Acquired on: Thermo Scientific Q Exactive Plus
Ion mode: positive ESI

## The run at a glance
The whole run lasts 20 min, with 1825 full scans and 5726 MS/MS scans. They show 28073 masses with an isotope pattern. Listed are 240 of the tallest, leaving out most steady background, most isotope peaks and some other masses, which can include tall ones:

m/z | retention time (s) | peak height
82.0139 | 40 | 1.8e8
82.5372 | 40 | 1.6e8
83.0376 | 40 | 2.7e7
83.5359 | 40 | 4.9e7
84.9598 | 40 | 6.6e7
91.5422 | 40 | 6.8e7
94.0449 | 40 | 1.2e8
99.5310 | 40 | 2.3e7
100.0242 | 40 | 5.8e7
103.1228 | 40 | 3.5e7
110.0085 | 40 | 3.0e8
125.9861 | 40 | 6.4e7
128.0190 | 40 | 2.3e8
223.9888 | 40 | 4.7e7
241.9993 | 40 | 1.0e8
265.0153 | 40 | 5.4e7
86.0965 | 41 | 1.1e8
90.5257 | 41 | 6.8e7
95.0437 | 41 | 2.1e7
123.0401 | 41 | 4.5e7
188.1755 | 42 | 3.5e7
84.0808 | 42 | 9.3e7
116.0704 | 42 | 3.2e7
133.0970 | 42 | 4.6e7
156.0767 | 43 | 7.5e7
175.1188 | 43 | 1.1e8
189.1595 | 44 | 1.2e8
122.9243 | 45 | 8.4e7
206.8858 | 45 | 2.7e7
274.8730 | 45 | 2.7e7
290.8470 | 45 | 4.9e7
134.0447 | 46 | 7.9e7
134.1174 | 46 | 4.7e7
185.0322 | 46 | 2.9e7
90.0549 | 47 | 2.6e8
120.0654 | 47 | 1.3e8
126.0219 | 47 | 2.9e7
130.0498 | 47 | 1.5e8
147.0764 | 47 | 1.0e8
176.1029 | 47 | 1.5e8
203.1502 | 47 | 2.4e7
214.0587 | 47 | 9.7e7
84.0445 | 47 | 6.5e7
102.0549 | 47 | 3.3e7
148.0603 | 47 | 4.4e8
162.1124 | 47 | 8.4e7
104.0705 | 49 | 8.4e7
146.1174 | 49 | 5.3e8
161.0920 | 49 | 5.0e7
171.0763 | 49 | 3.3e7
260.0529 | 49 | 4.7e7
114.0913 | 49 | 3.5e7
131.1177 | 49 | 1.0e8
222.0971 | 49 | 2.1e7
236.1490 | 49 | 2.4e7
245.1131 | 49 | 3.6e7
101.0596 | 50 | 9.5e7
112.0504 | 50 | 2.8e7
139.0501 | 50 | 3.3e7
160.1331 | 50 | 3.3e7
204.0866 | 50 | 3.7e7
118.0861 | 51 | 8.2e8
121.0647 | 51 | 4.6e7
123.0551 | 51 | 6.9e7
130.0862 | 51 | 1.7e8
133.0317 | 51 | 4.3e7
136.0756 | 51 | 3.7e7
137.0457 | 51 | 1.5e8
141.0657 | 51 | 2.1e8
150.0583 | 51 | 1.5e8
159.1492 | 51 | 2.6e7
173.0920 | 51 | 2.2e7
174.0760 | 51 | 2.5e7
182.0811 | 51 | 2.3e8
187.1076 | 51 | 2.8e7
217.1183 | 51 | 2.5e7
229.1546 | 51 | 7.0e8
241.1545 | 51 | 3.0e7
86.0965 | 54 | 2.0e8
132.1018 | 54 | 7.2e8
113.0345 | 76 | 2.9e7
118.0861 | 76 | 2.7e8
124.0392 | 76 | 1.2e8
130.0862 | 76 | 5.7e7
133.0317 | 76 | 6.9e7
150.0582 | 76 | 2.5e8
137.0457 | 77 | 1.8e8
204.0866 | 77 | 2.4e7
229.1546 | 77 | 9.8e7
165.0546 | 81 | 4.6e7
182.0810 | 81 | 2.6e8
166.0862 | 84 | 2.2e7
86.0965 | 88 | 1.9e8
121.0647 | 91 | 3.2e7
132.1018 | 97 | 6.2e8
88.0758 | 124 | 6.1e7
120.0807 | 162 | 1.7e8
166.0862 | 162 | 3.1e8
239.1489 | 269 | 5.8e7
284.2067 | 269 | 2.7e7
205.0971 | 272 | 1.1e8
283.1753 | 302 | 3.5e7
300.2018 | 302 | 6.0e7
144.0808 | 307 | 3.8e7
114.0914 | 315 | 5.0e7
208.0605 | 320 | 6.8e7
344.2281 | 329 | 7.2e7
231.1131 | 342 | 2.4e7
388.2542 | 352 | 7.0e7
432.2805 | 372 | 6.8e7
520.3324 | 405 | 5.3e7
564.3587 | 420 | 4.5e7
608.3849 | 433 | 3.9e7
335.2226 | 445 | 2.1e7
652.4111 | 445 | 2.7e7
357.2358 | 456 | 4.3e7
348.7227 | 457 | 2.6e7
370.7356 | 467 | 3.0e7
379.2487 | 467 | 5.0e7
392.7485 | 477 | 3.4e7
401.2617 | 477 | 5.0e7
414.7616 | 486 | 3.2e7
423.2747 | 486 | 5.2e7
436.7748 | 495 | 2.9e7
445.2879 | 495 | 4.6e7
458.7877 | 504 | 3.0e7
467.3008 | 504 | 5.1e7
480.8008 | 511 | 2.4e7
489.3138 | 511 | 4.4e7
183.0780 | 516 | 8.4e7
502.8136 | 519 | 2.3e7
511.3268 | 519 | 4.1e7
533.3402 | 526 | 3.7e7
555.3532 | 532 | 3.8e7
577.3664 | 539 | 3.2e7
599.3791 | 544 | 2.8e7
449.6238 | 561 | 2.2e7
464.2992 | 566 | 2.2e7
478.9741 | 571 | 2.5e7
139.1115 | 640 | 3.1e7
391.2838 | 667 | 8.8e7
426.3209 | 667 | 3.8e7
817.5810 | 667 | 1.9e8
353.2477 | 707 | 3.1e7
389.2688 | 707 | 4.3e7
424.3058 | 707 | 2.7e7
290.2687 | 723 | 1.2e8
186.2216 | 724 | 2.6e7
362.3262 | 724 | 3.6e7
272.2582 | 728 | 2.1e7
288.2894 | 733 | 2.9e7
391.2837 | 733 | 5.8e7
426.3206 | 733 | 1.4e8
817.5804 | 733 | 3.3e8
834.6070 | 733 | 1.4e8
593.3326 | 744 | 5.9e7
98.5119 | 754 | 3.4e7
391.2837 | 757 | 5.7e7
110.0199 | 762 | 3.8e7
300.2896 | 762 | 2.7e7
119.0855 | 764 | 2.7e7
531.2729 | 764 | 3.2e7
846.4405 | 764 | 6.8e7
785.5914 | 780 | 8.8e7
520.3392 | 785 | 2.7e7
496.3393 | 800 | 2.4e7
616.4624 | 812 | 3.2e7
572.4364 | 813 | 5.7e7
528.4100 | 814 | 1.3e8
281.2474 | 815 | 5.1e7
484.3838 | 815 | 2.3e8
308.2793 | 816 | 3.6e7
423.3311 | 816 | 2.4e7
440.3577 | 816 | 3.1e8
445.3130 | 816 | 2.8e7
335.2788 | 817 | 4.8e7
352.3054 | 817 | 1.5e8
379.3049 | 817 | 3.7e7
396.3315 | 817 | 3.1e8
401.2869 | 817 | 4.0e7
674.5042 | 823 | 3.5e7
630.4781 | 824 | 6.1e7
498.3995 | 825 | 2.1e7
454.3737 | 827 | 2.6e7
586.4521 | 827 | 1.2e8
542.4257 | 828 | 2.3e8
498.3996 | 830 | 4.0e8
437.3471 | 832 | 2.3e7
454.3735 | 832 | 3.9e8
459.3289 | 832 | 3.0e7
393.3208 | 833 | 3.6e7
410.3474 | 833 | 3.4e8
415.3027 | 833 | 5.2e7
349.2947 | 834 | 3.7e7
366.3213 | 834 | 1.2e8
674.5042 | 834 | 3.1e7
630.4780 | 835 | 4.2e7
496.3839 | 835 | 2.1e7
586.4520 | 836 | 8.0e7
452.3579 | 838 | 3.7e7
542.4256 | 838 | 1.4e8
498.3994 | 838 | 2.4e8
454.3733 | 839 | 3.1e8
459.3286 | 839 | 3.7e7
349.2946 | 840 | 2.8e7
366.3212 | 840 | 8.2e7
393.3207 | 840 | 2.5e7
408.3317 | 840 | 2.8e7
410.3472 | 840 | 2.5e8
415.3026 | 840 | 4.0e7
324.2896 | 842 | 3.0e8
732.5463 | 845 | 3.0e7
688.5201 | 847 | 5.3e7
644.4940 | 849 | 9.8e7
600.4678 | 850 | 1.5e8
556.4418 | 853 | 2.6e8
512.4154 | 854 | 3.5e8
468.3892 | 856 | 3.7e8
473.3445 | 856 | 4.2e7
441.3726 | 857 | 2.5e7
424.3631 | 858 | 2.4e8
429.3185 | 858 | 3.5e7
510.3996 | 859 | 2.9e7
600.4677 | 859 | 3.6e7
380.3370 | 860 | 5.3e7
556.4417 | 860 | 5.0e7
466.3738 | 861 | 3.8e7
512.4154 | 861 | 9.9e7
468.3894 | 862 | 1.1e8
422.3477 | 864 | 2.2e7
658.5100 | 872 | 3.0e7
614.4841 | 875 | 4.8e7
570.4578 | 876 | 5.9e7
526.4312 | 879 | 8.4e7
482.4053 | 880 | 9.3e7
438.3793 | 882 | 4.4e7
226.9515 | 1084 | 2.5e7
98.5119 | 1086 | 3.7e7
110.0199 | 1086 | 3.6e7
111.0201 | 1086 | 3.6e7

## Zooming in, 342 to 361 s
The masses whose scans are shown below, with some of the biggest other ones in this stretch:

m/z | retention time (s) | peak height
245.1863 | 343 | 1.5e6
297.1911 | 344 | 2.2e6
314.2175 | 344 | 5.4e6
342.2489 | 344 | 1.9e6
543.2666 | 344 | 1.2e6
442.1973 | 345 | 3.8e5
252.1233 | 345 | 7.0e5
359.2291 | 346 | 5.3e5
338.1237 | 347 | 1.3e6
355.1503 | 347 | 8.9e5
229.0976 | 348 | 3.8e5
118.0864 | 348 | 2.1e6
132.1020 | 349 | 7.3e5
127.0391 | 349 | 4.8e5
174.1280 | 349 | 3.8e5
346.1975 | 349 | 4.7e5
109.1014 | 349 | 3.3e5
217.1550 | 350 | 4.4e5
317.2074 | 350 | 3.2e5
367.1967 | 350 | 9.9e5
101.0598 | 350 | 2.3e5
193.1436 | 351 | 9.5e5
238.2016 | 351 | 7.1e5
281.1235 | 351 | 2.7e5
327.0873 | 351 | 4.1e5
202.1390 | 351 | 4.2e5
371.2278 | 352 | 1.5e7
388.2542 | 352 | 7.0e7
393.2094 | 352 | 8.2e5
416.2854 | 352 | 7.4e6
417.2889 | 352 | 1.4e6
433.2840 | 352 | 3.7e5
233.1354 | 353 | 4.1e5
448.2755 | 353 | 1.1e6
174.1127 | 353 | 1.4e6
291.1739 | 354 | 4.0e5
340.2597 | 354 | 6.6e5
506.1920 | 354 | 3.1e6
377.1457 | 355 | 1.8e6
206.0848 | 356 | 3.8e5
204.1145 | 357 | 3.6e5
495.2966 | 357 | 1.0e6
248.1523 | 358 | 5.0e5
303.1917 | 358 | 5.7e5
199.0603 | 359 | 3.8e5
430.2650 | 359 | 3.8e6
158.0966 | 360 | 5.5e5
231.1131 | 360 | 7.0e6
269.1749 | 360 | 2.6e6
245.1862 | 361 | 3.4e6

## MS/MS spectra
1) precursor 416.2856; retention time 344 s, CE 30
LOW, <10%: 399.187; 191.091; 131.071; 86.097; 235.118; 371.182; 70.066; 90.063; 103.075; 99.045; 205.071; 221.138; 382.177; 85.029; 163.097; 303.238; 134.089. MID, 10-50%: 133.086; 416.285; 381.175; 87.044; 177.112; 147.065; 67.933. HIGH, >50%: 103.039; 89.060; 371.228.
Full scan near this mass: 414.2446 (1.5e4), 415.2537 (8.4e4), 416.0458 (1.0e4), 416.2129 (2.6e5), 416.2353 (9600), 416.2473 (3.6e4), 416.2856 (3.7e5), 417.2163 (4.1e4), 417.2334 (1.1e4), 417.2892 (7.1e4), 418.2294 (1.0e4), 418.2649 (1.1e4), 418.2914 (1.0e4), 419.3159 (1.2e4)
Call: Likely formula C18H38O9 ([M+NH4]+, ion C18H42NO9+). Confidence 0.74. Likely class: Organooxygen compounds.
Fragment ions:
  416.285 C18H42NO9+ precursor
  371.228 C16H35O9+ (C2H7N lost)
  191.091 C8H15O5+
  177.112 C8H17O4+
  147.065 C6H11O4+
  131.071 C6H11O3+
  103.075 C5H11O2+
  103.039 C4H7O3+
  99.045 C5H7O2+
  89.060 C4H9O2+
  87.044 C4H7O2+

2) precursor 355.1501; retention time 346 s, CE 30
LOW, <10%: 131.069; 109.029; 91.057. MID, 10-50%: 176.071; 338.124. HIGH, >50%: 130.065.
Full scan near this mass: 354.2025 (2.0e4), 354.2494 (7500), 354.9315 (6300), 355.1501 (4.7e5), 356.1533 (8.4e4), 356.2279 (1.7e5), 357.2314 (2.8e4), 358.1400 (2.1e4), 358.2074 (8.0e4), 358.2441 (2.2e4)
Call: Ion formula C16H23N2O7+; adduct and structure open. Confidence 0.99.
Fragment ions:
  338.124 C16H20NO7+ (NH3 lost)
  176.071 C10H10NO2+
  130.065 C9H8N+

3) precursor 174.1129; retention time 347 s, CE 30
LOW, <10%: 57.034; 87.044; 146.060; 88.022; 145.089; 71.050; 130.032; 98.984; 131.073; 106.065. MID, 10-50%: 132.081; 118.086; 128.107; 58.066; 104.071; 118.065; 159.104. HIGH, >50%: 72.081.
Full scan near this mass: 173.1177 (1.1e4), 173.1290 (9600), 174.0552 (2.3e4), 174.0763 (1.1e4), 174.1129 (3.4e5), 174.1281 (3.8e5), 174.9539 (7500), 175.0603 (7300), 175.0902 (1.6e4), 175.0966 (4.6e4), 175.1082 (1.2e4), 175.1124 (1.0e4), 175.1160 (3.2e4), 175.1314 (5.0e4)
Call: Likely formula C8H15NO3 ([M+H]+, ion C8H16NO3+). Confidence 0.97. Likely class: Carboxylic acids and derivatives.
Fragment ions:
  128.107 C7H14NO+ (CH2O2 lost)
  118.086 C5H12NO2+ (C3H4O lost)
  104.071 C4H10NO2+ (C4H6O lost)
  87.044 C4H7O2+ (C4H9NO lost)
  72.081 C4H10N+
  71.050 C4H7O+
  58.066 C3H8N+
  57.034 C3H5O+

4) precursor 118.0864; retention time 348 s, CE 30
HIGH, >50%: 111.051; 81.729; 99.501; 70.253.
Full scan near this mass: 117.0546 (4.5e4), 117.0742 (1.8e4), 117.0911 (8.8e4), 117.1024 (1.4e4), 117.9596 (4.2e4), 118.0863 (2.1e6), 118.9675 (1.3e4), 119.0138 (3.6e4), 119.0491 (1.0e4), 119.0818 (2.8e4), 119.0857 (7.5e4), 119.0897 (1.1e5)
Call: Best ion formula, uncertain: C5H12NO2+. This scan alone may not settle the call. Some main peaks are unassigned, so the spectrum may be mixed.

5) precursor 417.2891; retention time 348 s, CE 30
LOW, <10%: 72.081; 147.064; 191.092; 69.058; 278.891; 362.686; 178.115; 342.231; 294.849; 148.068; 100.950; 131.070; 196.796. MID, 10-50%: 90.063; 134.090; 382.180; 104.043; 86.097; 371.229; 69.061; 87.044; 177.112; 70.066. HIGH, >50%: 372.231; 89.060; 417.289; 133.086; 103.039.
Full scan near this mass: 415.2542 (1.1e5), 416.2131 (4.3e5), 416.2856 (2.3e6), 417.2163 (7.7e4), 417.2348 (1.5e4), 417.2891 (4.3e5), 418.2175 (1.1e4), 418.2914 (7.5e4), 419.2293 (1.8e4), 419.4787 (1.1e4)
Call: Likely formula C18H38O9 ([M+NH4]+, ion C18H42NO9+). The selected precursor is its M+1 isotope peak. Confidence 0.71.

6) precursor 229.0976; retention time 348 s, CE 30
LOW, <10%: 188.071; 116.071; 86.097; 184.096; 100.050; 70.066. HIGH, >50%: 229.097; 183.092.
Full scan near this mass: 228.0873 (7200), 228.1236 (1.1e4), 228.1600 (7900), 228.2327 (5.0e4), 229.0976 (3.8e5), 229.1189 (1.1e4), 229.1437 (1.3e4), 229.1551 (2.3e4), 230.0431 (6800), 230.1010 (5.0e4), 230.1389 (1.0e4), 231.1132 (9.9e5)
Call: Best ion formula, uncertain: C13H13N2O2+. Confidence 0.76.
Fragment ions:
  229.097 C13H13N2O2+ precursor
  188.071 C11H10NO2+ (C2H3N lost)
  183.092 C12H11N2+ (CH2O2 lost)
Structure candidates for C13H12N2O2 [M+H]+, most likely first:
  CC1=NC(C(=O)O)Cc2c1[nH]c1ccccc21, p=32%
  other, p=68%

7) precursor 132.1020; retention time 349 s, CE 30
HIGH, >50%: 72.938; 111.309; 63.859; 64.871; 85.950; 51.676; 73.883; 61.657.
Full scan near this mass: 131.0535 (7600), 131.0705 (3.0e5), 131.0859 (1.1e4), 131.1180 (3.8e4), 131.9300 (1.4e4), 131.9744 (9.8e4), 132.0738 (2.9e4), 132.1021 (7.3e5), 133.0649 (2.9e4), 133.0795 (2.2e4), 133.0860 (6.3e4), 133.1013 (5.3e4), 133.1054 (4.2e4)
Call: Ion formula C6H14NO2+; adduct and structure open. Possibly formed in the source. Some main peaks are unassigned, so the spectrum may be mixed.

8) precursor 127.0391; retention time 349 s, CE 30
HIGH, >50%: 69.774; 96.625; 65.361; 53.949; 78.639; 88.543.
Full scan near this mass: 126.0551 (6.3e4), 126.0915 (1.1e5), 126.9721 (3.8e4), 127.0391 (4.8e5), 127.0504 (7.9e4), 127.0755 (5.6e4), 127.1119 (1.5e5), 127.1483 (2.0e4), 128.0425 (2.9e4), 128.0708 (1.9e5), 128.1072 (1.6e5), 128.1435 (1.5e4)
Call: Ion formula C6H7O3+; adduct and structure open. Possibly formed in the source. Some main peaks are unassigned, so the spectrum may be mixed.

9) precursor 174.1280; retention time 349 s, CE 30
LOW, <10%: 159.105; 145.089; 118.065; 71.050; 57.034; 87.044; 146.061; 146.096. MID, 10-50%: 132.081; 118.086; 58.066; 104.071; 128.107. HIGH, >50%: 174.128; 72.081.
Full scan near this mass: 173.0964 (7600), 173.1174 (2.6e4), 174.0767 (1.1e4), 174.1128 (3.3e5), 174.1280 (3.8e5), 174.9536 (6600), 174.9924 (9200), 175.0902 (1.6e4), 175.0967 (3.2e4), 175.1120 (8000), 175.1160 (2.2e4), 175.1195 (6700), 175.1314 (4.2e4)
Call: Likely formula C12H15N ([M+H]+, ion C12H16N+). Confidence 0.75.
Fragment ions:
  174.128 C12H16N+ precursor
  159.105 C11H13N+•
  132.081 C9H10N+ (C3H6 lost)
  118.065 C8H8N+ (C4H8 lost)
  72.081 C4H10N+
  58.066 C3H8N+
Structure candidates for C12H15N [M+H]+, most likely first:
  2,2,4-Trimethyl-1,2-dihydroquinoline, CC1=CC(C)(C)Nc2ccccc21, p=29%
  other, p=71%

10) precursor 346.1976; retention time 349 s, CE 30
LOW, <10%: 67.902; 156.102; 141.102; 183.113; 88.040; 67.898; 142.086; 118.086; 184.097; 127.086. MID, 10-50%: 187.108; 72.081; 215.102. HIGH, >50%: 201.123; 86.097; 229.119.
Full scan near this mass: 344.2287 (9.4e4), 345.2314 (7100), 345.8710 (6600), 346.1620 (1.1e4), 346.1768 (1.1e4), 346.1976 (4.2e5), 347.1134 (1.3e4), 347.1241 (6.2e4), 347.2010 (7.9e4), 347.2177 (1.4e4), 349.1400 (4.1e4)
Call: [M+H]+ of C15H27N3O6; a weak lead is Asp-Leu-Val, CC(C)CC(NC(=O)C(N)CC(=O)O)C(=O)NC(C(=O)O)C(C)C or something close to it. Confidence 0.52.
Fragment ions:
  229.119 C10H17N2O4+
  215.102 C9H15N2O4+
  201.123 C9H17N2O3+
  187.108 C8H15N2O3+
  183.113 C9H15N2O2+
  156.102 C8H14NO2+
  142.086 C7H12NO2+
  141.102 C7H13N2O+
  118.086 C5H12NO2+
  88.040 C3H6NO2+
  86.097 C5H12N+
  72.081 C4H10N+
Structure candidates for C15H27N3O6 [M+H]+, most likely first:
  Asp-Leu-Val, CC(C)CC(NC(=O)C(N)CC(=O)O)C(=O)NC(C(=O)O)C(C)C, p=8%
  Asp-Ile-Val, CCC(C)C(NC(=O)C(N)CC(=O)O)C(=O)NC(C(=O)O)C(C)C, p=7%
  other, p=85%

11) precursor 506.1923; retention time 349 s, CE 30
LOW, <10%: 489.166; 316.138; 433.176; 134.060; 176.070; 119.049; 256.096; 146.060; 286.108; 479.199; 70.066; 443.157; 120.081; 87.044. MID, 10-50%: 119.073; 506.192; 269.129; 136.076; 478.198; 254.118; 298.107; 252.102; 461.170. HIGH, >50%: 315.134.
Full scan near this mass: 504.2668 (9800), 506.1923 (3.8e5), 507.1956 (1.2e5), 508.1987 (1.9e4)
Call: Likely formula C27H27N3O7 ([M+H]+, ion C27H28N3O7+). Confidence 0.98.
Fragment ions:
  506.192 C27H28N3O7+ precursor
  489.166 C27H25N2O7+ (NH3 lost)
  478.198 C26H28N3O6+ (CO lost)
  461.170 C26H25N2O6+ (CH3NO lost)
  433.176 C25H25N2O5+ (C2H3NO2 lost)
  315.134 C17H19N2O4+
  298.107 C17H16NO4+
  286.108 C16H16NO4+
  269.129 C16H17N2O2+
  256.096 C15H14NO3+
  254.118 C16H16NO2+
  252.102 C16H14NO2+
  176.070 C10H10NO2+
  146.060 C9H8NO+
  136.076 C8H10NO+
  134.060 C8H8NO+
  119.073 C8H9N+•
  119.049 C8H7O+
Structure candidates for C27H27N3O7 [M+H]+, most likely first:
  NC1Cc2ccc(O)c(c2)Oc2ccc(cc2)CC(C(=O)O)NC(=O)C(Cc2ccc(O)cc2)NC1=O (in silico), p=14%
  NC1Cc2ccc(cc2)Oc2cc(ccc2O)CC(C(=O)O)N=C(O)C(Cc2ccc(O)cc2)N=C1O (in silico), p=3%
  other, p=83%

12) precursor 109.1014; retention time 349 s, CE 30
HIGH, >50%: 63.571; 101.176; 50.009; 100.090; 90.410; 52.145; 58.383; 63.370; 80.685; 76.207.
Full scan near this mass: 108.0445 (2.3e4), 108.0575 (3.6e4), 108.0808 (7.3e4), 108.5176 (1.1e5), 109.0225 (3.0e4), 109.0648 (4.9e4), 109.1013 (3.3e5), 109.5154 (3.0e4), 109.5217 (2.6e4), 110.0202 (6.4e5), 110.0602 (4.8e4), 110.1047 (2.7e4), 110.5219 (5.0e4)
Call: Ion formula C8H13+; adduct and structure open. Possibly formed in the source. Some main peaks are unassigned, so the spectrum may be mixed.

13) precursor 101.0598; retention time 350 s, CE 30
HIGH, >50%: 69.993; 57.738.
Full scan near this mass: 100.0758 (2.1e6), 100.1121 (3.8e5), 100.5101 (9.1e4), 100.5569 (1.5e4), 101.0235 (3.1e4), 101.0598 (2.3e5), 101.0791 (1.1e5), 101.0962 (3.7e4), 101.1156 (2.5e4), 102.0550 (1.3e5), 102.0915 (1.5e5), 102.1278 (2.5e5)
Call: Best ion formula, uncertain: C5H9O2+. Possibly formed in the source. Some main peaks are unassigned, so the spectrum may be mixed. The spectrum may be mixed.

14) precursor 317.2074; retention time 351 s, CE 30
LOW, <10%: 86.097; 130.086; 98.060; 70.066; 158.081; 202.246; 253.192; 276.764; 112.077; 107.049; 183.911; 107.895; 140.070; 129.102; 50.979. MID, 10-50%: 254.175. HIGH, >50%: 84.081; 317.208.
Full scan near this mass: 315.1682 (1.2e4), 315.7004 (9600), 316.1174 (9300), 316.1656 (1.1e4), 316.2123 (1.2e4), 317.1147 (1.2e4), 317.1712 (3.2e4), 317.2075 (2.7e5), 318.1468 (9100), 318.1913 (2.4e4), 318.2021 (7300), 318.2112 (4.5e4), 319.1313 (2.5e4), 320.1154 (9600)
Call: Likely formula C15H28N2O5 ([M+H]+, ion C15H29N2O5+). Confidence 0.96. Likely class: Carboxylic acids and derivatives.
Fragment ions:
  317.208 C15H29N2O5+ precursor
  254.175 C14H24NO3+ (CH5NO2 lost)
  253.192 C14H25N2O2+ (CH2O2 + H2O lost)
  158.081 C7H12NO3+
  130.086 C6H12NO2+
  98.060 C5H8NO+
  86.097 C5H12N+
  84.081 C5H10N+
  70.066 C4H8N+

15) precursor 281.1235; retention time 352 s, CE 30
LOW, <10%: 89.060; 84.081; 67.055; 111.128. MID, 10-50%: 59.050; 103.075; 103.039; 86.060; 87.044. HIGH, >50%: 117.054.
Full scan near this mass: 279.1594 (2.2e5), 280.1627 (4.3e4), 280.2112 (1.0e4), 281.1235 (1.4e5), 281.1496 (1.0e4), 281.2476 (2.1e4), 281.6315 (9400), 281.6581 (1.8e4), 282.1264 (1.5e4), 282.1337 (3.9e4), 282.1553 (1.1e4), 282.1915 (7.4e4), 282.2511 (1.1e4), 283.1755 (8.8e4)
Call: Likely formula C11H20O8 ([M+H]+, ion C11H21O8+). Confidence 0.94.
Fragment ions:
  117.054 C5H9O3+
  103.075 C5H11O2+
  103.039 C4H7O3+
  89.060 C4H9O2+
  87.044 C4H7O2+
  67.055 C5H7+
  59.050 C3H7O+
Structure candidates for C11H20O8 [M+H]+, most likely first:
  COC(=O)COCCOCCOCCOCC(=O)O, p=51%
  other, p=49%

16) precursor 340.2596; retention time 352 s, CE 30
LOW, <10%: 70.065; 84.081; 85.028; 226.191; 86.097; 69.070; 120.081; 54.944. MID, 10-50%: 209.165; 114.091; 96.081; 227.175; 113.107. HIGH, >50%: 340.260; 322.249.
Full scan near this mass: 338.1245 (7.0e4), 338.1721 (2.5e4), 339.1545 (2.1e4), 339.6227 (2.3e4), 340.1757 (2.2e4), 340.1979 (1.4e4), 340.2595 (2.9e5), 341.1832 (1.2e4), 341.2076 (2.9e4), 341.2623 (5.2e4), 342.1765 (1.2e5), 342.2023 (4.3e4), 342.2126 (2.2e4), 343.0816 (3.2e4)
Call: Likely O=C1CCCCCNC(=O)CCCCCNC(=O)CCCCCN1 (C18H33N3O3, [M+H]+). Confidence 0.75. Likely class: Lactams.
Fragment ions:
  340.260 C18H34N3O3+ precursor
  322.249 C18H32N3O2+ (H2O lost)
  227.175 C12H23N2O2+
  226.191 C12H24N3O+
  209.165 C12H21N2O+
  120.081 C8H10N+
  114.091 C6H12NO+
  113.107 C6H13N2+
  96.081 C6H10N+
  86.097 C5H12N+
  85.028 C4H5O2+
  84.081 C5H10N+
  70.065 C4H8N+
  69.070 C5H9+
Structure candidates for C18H33N3O3 [M+H]+, most likely first:
  O=C1CCCCCNC(=O)CCCCCNC(=O)CCCCCN1, p=75%
  other, p=25%

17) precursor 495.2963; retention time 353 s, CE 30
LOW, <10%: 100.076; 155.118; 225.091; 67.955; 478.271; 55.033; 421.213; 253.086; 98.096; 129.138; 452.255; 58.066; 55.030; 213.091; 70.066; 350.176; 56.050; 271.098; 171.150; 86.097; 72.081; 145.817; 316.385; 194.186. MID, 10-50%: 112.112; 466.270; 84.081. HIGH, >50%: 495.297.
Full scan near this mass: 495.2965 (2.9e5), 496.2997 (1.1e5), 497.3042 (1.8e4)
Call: Likely formula C28H38N4O4 ([M+H]+, ion C28H39N4O4+). Confidence 0.93.
Fragment ions:
  495.297 C28H39N4O4+ precursor
  478.271 C28H36N3O4+ (NH3 lost)
  466.270 C27H36N3O4+ (CH3N lost)
  452.255 C26H34N3O4+ (C2H5N lost)
  421.213 C25H29N2O4+ (C3H10N2 lost)
  350.176 C22H24NO3+
  271.098 C17H11N4+
  253.086 C16H13O3+
  225.091 C15H13O2+
  213.091 C14H13O2+
  171.150 C9H19N2O+
  155.118 C8H15N2O+
  129.138 C7H17N2+
  112.112 C7H14N+
  100.076 C5H10NO+
  98.096 C6H12N+
  86.097 C5H12N+
  84.081 C5H10N+
  72.081 C4H10N+
  70.066 C4H8N+
  58.066 C3H8N+
  56.050 C3H6N+
Structure candidates for C28H38N4O4 [M+H]+, most likely first:
  O=C1CC2NCCCNCCCCN(CCCN1)C(=O)CCc1ccc(O)c(c1)Oc1ccc2cc1 (in silico), p=17%
  O=C1CC2NCCCNCCCCN(CCCN1)C(=O)C(Cc1ccc(O)cc1)c1cc2ccc1O (in silico), p=3%
  other, p=80%

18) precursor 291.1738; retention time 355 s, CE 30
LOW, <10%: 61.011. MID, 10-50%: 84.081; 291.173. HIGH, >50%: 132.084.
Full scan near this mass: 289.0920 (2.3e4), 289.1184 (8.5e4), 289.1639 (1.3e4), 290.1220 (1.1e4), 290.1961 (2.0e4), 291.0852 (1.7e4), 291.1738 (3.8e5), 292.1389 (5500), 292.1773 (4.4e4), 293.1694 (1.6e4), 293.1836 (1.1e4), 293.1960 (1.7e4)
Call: Likely formula C13H26N2O3S ([M+H]+, ion C13H27N2O3S+). Confidence 1.00.
Fragment ions:
  291.173 C13H27N2O3S+ precursor
  132.084 C6H14NS+
  84.081 C5H10N+
  61.011 C2H5S+

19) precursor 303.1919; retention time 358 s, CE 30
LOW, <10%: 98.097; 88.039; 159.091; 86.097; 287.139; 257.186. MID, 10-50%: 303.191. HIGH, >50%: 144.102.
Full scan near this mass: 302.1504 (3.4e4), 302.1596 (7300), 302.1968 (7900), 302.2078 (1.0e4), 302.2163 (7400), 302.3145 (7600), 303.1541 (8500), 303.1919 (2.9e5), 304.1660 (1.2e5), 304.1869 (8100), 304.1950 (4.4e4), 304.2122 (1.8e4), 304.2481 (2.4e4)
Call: Likely formula C14H26N2O5 ([M+H]+, ion C14H27N2O5+). Confidence 0.98. Likely class: Carboxylic acids and derivatives.
Fragment ions:
  303.191 C14H27N2O5+ precursor
  159.091 C10H11N2+
  144.102 C7H14NO2+
  98.097 C6H12N+
  88.039 C3H6NO2+
  86.097 C5H12N+

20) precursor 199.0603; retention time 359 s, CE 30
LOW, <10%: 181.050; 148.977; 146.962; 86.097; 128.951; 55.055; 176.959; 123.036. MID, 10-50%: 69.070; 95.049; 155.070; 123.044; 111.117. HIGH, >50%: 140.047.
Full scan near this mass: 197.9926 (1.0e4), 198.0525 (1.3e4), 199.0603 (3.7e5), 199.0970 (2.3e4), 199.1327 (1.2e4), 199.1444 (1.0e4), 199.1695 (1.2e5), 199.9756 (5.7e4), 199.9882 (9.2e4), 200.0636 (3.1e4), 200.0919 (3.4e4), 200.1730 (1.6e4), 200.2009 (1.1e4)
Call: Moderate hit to Syringic acid, COc1cc(C(=O)O)cc(OC)c1O; C9H10O5 as [M+H]+. The formula is firmer than the structure.
Fragment ions:
  181.050 C9H9O4+ (H2O lost)
  155.070 C8H11O3+ (CO2 lost)
  140.047 C7H8O3+•
  123.044 C7H7O2+ (C2H4O3 lost)
  95.049 C6H7O+

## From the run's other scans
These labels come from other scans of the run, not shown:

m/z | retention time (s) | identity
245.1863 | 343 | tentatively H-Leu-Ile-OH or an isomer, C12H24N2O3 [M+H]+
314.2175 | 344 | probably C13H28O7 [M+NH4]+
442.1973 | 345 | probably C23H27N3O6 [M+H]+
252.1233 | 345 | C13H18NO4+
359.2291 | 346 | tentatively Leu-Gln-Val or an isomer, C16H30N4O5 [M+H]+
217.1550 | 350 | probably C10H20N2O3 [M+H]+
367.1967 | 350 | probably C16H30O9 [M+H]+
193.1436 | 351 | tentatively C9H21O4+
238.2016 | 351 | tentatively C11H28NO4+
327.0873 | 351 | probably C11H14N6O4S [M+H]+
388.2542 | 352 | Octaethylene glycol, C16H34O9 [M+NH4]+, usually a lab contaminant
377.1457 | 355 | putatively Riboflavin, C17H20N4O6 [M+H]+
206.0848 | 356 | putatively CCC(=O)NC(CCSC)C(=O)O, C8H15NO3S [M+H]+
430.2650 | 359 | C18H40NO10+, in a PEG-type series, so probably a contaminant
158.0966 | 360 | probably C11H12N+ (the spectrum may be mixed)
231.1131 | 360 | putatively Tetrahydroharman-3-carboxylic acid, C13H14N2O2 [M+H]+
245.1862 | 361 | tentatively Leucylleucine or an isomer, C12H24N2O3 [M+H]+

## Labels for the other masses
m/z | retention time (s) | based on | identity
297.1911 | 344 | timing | probably [M+H]+ of the molecule that gives 314.2175 (C13H28O7)
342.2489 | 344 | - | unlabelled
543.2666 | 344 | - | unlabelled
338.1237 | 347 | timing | probably an in-source fragment of the molecule that gives 355.1503 (C16H23N2O7+)
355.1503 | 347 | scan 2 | C16H23N2O7+
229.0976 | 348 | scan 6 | tentatively C13H13N2O2+
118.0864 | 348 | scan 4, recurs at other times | tentatively C5H12NO2+ (the spectrum may be mixed) (perhaps background, or a peak's tail)
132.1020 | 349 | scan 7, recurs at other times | probably C6H14NO2+ (the spectrum may be mixed) (perhaps background, or a peak's tail)
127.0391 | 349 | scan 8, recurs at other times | probably C6H7O3+ (the spectrum may be mixed) (perhaps background, or a peak's tail)
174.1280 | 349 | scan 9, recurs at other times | probably C12H15N [M+H]+ (perhaps background, or a peak's tail)
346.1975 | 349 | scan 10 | tentatively Asp-Leu-Val or an isomer, C15H27N3O6 [M+H]+
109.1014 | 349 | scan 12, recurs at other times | probably C8H13+ (the spectrum may be mixed) (perhaps background, or a peak's tail)
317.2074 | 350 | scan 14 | probably C15H28N2O5 [M+H]+
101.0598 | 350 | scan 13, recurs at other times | tentatively C5H9O2+ (the spectrum may be mixed) (perhaps background, or a peak's tail)
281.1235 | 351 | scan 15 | probably C11H20O8 [M+H]+
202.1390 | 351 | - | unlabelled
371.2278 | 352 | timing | probably [M+H]+ of the molecule that gives 388.2542 (Octaethylene glycol), usually a lab contaminant
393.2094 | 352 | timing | probably [M+Na]+ of the molecule that gives 388.2542 (Octaethylene glycol), usually a lab contaminant
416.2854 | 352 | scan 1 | probably C18H38O9 [M+NH4]+, in a PEG-type series, so probably a contaminant
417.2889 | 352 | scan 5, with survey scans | probably an isotope peak of 416.2854
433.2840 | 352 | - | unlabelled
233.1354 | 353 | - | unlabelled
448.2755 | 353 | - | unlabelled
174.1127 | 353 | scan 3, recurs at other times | probably C8H15NO3 [M+H]+ (perhaps background, or a peak's tail)
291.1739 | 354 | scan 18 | probably C13H26N2O3S [M+H]+
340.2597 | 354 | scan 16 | likely O=C1CCCCCNC(=O)CCCCCNC(=O)CCCCCN1, C18H33N3O3 [M+H]+, usually a lab contaminant
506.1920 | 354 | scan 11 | probably C27H27N3O7 [M+H]+
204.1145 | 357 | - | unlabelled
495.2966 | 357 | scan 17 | probably C28H38N4O4 [M+H]+
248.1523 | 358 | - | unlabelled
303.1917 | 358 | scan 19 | probably C14H26N2O5 [M+H]+
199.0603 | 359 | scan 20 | tentatively Syringic acid or an isomer, C9H10O5 [M+H]+
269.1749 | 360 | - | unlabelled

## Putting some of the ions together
- At 344 s, 2 masses probably come from one molecule, C13H28O7: 314.2175 [M+NH4]+ and 297.1911 [M+H]+.
- At 352 s, 3 masses probably come from one molecule, Octaethylene glycol (C16H34O9), usually a lab contaminant: 388.2542 [M+NH4]+, 371.2278 [M+H]+ and 393.2094 [M+Na]+.